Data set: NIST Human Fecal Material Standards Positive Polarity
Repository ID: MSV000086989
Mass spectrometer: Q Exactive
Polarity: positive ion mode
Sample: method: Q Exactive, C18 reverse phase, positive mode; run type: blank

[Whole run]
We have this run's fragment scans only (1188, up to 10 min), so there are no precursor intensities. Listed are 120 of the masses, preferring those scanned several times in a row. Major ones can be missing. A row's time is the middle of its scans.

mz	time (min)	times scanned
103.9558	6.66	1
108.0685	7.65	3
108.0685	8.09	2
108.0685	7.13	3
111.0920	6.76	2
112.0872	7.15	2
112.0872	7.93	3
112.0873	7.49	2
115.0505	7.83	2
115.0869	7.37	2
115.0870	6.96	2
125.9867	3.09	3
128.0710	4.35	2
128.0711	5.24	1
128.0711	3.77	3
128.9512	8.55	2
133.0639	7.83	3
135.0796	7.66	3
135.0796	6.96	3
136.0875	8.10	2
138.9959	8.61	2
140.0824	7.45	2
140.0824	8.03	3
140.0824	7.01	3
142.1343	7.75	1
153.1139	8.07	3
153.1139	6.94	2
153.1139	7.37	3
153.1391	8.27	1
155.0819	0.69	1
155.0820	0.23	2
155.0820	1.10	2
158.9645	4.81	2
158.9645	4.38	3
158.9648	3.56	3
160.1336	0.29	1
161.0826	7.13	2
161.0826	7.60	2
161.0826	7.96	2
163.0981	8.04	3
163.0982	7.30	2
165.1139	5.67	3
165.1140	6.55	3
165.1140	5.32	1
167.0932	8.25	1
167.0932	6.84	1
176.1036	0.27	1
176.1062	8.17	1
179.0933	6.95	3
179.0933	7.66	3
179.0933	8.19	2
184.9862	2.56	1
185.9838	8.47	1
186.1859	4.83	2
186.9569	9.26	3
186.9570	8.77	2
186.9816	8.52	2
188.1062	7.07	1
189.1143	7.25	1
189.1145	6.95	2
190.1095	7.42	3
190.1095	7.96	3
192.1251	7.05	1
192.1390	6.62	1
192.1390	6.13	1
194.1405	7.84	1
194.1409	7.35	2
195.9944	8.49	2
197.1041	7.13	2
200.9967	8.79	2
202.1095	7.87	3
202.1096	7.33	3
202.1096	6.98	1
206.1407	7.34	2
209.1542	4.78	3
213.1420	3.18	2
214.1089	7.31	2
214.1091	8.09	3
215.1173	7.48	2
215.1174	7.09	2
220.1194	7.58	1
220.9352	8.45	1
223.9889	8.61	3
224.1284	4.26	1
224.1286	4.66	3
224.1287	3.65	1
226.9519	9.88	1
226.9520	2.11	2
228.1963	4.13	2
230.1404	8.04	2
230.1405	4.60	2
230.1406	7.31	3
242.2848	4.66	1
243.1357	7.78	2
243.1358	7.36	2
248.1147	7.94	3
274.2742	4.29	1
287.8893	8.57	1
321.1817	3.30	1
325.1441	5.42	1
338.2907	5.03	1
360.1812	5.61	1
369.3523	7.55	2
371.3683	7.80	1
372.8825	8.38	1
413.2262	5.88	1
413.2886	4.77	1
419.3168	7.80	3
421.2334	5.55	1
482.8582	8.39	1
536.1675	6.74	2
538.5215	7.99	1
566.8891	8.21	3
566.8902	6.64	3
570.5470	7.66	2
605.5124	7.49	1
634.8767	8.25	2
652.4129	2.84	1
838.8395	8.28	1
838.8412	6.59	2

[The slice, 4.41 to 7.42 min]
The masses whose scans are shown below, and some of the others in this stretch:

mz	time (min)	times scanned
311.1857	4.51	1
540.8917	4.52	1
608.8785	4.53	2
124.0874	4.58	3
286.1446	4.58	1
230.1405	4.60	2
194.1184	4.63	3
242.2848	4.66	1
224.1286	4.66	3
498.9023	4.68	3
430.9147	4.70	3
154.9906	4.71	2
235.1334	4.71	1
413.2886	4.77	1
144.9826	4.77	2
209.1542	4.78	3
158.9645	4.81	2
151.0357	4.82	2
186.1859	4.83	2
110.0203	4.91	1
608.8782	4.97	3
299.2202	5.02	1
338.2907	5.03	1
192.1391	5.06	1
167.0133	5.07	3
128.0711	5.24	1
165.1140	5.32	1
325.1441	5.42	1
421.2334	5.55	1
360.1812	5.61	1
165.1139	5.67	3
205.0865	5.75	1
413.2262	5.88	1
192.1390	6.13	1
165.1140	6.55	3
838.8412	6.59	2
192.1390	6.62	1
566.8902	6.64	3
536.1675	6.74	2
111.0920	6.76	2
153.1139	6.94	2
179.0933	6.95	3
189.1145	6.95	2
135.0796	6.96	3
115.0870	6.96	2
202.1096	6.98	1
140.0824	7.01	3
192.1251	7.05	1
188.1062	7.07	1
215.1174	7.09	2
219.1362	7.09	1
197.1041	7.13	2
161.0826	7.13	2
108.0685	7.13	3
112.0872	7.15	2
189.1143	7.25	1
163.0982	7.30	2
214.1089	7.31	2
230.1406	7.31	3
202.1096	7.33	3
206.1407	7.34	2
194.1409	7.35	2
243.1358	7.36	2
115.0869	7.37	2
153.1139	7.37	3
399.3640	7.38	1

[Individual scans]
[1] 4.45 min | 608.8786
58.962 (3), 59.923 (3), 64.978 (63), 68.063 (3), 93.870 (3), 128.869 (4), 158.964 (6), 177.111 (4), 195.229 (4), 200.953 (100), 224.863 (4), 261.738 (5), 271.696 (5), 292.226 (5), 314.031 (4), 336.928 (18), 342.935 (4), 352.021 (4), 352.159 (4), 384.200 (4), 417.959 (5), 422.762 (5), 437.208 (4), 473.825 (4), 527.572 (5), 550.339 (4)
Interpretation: Likely inorganic or metal-containing ion. Estimated probability 0.80.

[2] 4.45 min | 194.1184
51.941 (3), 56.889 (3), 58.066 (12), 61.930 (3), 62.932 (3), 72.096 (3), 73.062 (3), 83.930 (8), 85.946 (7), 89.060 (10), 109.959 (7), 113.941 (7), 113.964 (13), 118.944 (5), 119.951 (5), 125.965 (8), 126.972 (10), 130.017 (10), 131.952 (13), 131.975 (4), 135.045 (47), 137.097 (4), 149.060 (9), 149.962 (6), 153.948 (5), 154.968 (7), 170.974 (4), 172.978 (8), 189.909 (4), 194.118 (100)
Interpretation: Ion C11H16NO2+, likely [M+H]+ of C11H15NO2; structure open.

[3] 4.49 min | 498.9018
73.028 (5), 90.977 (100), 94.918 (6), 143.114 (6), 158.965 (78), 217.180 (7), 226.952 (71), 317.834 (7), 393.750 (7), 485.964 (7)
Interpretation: Likely salt cluster ion. Estimated probability 0.96.

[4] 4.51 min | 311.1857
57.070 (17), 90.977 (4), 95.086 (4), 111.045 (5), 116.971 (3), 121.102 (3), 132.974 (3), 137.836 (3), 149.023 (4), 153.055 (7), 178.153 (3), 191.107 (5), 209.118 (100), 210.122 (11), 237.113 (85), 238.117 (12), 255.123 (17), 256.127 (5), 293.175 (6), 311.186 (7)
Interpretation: Ion C17H27O5+, likely [M+H]+ of C17H26O5; structure open. Estimated probability 0.81.
Peak assignments: 57.070 C4H9+ | 111.045 C6H7O2+ | 153.055 C8H9O3+ | 191.107 C12H15O2+ | 209.118 C12H17O3+ | 237.113 C13H17O4+ (C4H10O lost) | 255.123 C13H19O5+ (C4H8 lost) | 293.175 C17H25O4+ (H2O lost) | 311.186 C17H27O5+ precursor

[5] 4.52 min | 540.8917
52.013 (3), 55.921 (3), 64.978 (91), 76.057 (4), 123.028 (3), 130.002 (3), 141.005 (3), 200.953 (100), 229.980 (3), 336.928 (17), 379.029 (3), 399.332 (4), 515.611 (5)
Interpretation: Likely inorganic or metal-containing ion. Estimated probability 0.80.

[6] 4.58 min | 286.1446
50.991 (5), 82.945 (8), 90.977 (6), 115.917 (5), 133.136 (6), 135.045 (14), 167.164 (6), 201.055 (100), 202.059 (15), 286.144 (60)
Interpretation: Ion formula C17H20NO3+; adduct and structure open. A better scan would help confirm this. Estimated probability 0.98.
Peak assignments: 135.045 C8H7O2+ | 201.055 C12H9O3+ (C5H11N lost) | 286.144 C17H20NO3+ precursor

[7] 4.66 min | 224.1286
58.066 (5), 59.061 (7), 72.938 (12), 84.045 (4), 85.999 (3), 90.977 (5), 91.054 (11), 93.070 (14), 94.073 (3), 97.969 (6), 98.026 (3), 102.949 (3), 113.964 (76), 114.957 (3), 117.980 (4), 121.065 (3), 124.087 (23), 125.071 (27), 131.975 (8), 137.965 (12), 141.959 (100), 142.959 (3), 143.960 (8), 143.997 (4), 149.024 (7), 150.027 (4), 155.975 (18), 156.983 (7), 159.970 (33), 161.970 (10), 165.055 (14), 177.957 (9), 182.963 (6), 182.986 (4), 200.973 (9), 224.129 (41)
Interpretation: Best ion formula, uncertain: C12H18NO3+. The call may need more than this one scan. Much of the strong signal is not assigned to this ion.

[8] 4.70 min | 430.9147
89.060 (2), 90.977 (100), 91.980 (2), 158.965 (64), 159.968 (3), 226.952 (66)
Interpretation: Likely salt cluster ion. Estimated probability 0.84.

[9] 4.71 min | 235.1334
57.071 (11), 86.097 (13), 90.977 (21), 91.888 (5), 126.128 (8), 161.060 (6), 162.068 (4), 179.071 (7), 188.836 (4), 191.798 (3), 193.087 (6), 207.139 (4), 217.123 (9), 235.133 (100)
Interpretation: Precursor loses H2O to 217.123, CO to 207.139, C3H6 to 193.087, C4H8 to 179.071. By mass alone: 126.128 C8H16N+, 86.097 C5H12N+, 57.071 C4H9+. No confident formula. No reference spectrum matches.

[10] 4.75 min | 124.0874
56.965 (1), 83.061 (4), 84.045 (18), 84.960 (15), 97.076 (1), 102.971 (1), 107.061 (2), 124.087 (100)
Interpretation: Best ion formula, uncertain: C6H10N3+.

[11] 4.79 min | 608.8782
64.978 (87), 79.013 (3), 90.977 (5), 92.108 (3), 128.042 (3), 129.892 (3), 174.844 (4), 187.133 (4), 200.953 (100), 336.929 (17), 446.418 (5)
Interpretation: Likely inorganic or metal-containing ion. Estimated probability 0.80.

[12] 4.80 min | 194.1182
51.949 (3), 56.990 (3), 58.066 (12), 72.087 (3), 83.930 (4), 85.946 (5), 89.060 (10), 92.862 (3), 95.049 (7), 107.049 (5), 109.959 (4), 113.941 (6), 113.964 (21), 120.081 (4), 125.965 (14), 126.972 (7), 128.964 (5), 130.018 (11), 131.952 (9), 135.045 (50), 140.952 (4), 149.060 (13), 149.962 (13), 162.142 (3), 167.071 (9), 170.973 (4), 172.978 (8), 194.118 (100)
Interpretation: Best ion formula, uncertain: C11H16NO2+.

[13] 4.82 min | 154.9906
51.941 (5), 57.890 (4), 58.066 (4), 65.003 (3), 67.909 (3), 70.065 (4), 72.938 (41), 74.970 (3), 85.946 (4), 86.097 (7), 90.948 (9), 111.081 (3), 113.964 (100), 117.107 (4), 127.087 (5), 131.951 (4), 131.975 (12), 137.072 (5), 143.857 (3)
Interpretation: Likely inorganic or metal-containing ion. Estimated probability 0.80.

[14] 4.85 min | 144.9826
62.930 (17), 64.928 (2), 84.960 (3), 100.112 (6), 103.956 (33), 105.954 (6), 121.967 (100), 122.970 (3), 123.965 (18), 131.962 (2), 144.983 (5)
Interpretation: Likely inorganic or metal-containing ion. Estimated probability 0.80.

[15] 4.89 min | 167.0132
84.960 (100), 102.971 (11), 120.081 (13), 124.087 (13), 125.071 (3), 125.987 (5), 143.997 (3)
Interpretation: Reads as calcium adduct ion (CaC5H7N2O2+). Estimated probability 0.86.

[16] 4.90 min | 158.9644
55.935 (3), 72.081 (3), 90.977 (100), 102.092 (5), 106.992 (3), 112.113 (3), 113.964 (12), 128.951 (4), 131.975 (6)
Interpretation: Likely salt cluster ion. A better scan would help confirm this. Estimated probability 0.78.

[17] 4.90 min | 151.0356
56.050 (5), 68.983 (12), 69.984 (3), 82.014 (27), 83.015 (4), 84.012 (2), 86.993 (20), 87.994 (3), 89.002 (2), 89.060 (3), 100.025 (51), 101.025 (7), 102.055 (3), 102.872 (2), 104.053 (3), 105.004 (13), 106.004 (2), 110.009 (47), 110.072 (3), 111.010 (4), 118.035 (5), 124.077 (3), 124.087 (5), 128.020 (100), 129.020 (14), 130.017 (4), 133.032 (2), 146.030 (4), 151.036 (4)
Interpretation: Reads as magnesium adduct ion (MgC5H7N2O2+). Estimated probability 0.79.

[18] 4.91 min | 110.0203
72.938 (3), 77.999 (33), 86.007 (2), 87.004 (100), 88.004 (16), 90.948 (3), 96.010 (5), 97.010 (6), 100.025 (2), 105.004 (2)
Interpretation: Likely inorganic or metal-containing ion. Estimated probability 0.91.

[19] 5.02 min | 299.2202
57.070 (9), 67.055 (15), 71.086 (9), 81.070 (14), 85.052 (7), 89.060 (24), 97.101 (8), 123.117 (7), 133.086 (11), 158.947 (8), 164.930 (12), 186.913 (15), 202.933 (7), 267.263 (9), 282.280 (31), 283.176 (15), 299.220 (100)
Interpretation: Best ion formula, uncertain: C15H32NaO4+. Another ion of the same compound would help confirm this.

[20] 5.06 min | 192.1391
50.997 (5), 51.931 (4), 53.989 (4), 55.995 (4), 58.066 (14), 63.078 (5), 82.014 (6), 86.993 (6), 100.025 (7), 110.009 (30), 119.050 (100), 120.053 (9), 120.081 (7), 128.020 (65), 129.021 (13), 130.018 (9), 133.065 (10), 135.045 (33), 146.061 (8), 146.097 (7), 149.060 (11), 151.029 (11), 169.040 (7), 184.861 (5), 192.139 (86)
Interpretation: Tentatively DEET, CCN(CC)C(=O)c1cccc(C)c1 (C12H17NO, [M+H]+).

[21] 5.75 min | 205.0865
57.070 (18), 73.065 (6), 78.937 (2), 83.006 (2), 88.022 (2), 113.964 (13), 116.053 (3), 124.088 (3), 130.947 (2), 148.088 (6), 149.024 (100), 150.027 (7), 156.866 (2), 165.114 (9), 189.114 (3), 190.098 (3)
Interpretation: Ion C12H13O3+, likely [M+H]+ of C12H12O3; structure open. Estimated probability 0.80.
Peak assignments: 57.070 C4H9+ | 73.065 C4H9O+ | 149.024 C8H5O3+ (C4H8 lost)
Candidates for C12H14O4 [M+H-H2O]+, with the chance of each: Diethyl phthalate, CCOC(=O)c1ccccc1C(=O)OCC: 0.19 | Monobutyl phthalate, CCCCOC(=O)c1ccccc1C(=O)O: 0.07 | none of these: 0.74

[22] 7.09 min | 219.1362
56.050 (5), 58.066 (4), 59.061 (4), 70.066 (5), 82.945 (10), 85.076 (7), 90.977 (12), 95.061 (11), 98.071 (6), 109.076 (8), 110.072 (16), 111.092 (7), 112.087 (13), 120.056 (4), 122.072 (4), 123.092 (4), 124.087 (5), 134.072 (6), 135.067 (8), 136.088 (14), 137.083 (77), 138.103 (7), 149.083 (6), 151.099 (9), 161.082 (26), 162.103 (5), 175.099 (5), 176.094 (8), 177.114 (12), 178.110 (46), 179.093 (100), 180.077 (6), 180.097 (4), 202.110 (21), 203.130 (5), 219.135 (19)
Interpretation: Ion formula C10H15N6+; adduct and structure open. Estimated probability 0.97.
Peak assignments: 56.050 C3H6N+ | 58.066 C3H8N+ | 70.066 C4H8N+ | 85.076 C4H9N2+ | 95.061 C5H7N2+ | 98.071 C4H8N3+ | 109.076 C6H9N2+ | 110.072 C5H8N3+ | 111.092 C6H11N2+ | 112.087 C5H10N3+ | 120.056 C6H6N3+ (C4H9N3 lost) | 122.072 C6H8N3+ (C4H7N3 lost) | 123.092 C7H11N2+ (C3H4N4 lost) | 124.087 C6H10N3+ (C4H5N3 lost) | 134.072 C7H8N3+ (C3H7N3 lost) | 135.067 C6H7N4+ (C4H8N2 lost) | 136.088 C7H10N3+ (C3H5N3 lost) | 137.083 C6H9N4+ (C4H6N2 lost) | 138.103 C7H12N3+ (C3H3N3 lost) | 149.083 C7H9N4+ (C3H6N2 lost) | 151.099 C7H11N4+ (C3H4N2 lost) | 161.082 C8H9N4+ (C2H6N2 lost) | 162.103 C9H12N3+ (CH3N3 lost) | 175.099 C9H11N4+ (CH4N2 lost) | 176.094 C8H10N5+ (C2H5N lost) | 178.110 C8H12N5+ (C2H3N lost) | 202.110 C10H12N5+ (NH3 lost) | 219.135 C10H15N6+ precursor

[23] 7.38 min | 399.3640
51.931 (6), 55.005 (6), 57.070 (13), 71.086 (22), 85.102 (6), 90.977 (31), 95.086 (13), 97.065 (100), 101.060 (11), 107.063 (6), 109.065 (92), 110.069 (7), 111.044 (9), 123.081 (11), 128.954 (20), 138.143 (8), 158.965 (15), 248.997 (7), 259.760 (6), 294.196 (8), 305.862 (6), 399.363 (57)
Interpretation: By mass alone: 95.086 C7H11+, 85.102 C6H13+, 71.086 C5H11+, 57.070 C4H9+. No confident formula. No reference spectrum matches.

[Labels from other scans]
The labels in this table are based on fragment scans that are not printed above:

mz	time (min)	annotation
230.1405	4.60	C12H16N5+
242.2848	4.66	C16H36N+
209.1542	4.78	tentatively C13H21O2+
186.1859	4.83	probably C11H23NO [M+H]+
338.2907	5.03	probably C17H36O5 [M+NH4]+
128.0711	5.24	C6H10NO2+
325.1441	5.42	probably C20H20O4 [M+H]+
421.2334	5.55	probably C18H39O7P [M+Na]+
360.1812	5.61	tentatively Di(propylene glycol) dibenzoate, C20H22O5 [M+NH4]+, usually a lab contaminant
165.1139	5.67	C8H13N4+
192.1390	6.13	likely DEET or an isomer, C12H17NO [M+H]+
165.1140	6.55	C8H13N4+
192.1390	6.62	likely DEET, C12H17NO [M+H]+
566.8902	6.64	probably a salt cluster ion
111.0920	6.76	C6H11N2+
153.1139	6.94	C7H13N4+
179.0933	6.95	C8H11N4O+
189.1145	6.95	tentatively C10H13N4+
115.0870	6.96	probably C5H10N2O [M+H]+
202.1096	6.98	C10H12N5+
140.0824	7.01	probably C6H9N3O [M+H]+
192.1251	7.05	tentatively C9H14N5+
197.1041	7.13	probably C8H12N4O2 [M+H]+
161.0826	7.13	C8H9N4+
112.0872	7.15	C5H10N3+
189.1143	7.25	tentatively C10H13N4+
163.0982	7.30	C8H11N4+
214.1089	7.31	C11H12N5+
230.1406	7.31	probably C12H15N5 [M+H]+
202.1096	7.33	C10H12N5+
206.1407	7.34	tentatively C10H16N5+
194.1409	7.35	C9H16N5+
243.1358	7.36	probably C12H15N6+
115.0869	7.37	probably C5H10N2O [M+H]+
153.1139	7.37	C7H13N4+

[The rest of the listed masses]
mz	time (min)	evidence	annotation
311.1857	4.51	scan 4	probably C17H26O5 [M+H]+
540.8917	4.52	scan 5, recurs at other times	probably an inorganic or metal-containing ion (perhaps background, or a peak's tail)
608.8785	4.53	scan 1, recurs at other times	probably an inorganic or metal-containing ion (perhaps background, or a peak's tail)
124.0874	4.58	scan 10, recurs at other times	tentatively C6H10N3+ (perhaps background, or a peak's tail)
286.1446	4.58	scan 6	probably C17H20NO3+
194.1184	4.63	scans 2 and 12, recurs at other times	probably C11H15NO2 [M+H]+ (perhaps background, or a peak's tail)
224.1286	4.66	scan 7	tentatively C12H18NO3+ (the spectrum may be mixed)
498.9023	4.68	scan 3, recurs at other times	probably a salt cluster ion (perhaps background, or a peak's tail)
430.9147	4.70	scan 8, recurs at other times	probably a salt cluster ion (perhaps background, or a peak's tail)
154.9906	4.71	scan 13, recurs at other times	probably an inorganic or metal-containing ion (perhaps background, or a peak's tail)
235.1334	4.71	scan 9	not assigned
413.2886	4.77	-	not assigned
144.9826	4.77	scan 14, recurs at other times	probably an inorganic or metal-containing ion (perhaps background, or a peak's tail)
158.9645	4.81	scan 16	probably a salt cluster ion
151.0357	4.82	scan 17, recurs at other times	probably a magnesium adduct ion (perhaps background, or a peak's tail)
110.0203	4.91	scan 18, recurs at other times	probably an inorganic or metal-containing ion (perhaps background, or a peak's tail)
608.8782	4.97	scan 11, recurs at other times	probably an inorganic or metal-containing ion (perhaps background, or a peak's tail)
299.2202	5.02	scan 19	tentatively C15H32NaO4+
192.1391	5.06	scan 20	tentatively DEET, C12H17NO [M+H]+
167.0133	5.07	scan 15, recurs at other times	probably a calcium adduct ion (perhaps background, or a peak's tail)
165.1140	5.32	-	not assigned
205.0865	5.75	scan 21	probably C12H12O3 [M+H]+
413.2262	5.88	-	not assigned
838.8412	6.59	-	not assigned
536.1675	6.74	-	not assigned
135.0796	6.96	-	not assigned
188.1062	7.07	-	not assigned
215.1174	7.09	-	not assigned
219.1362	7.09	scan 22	C10H15N6+
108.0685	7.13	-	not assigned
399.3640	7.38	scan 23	not assigned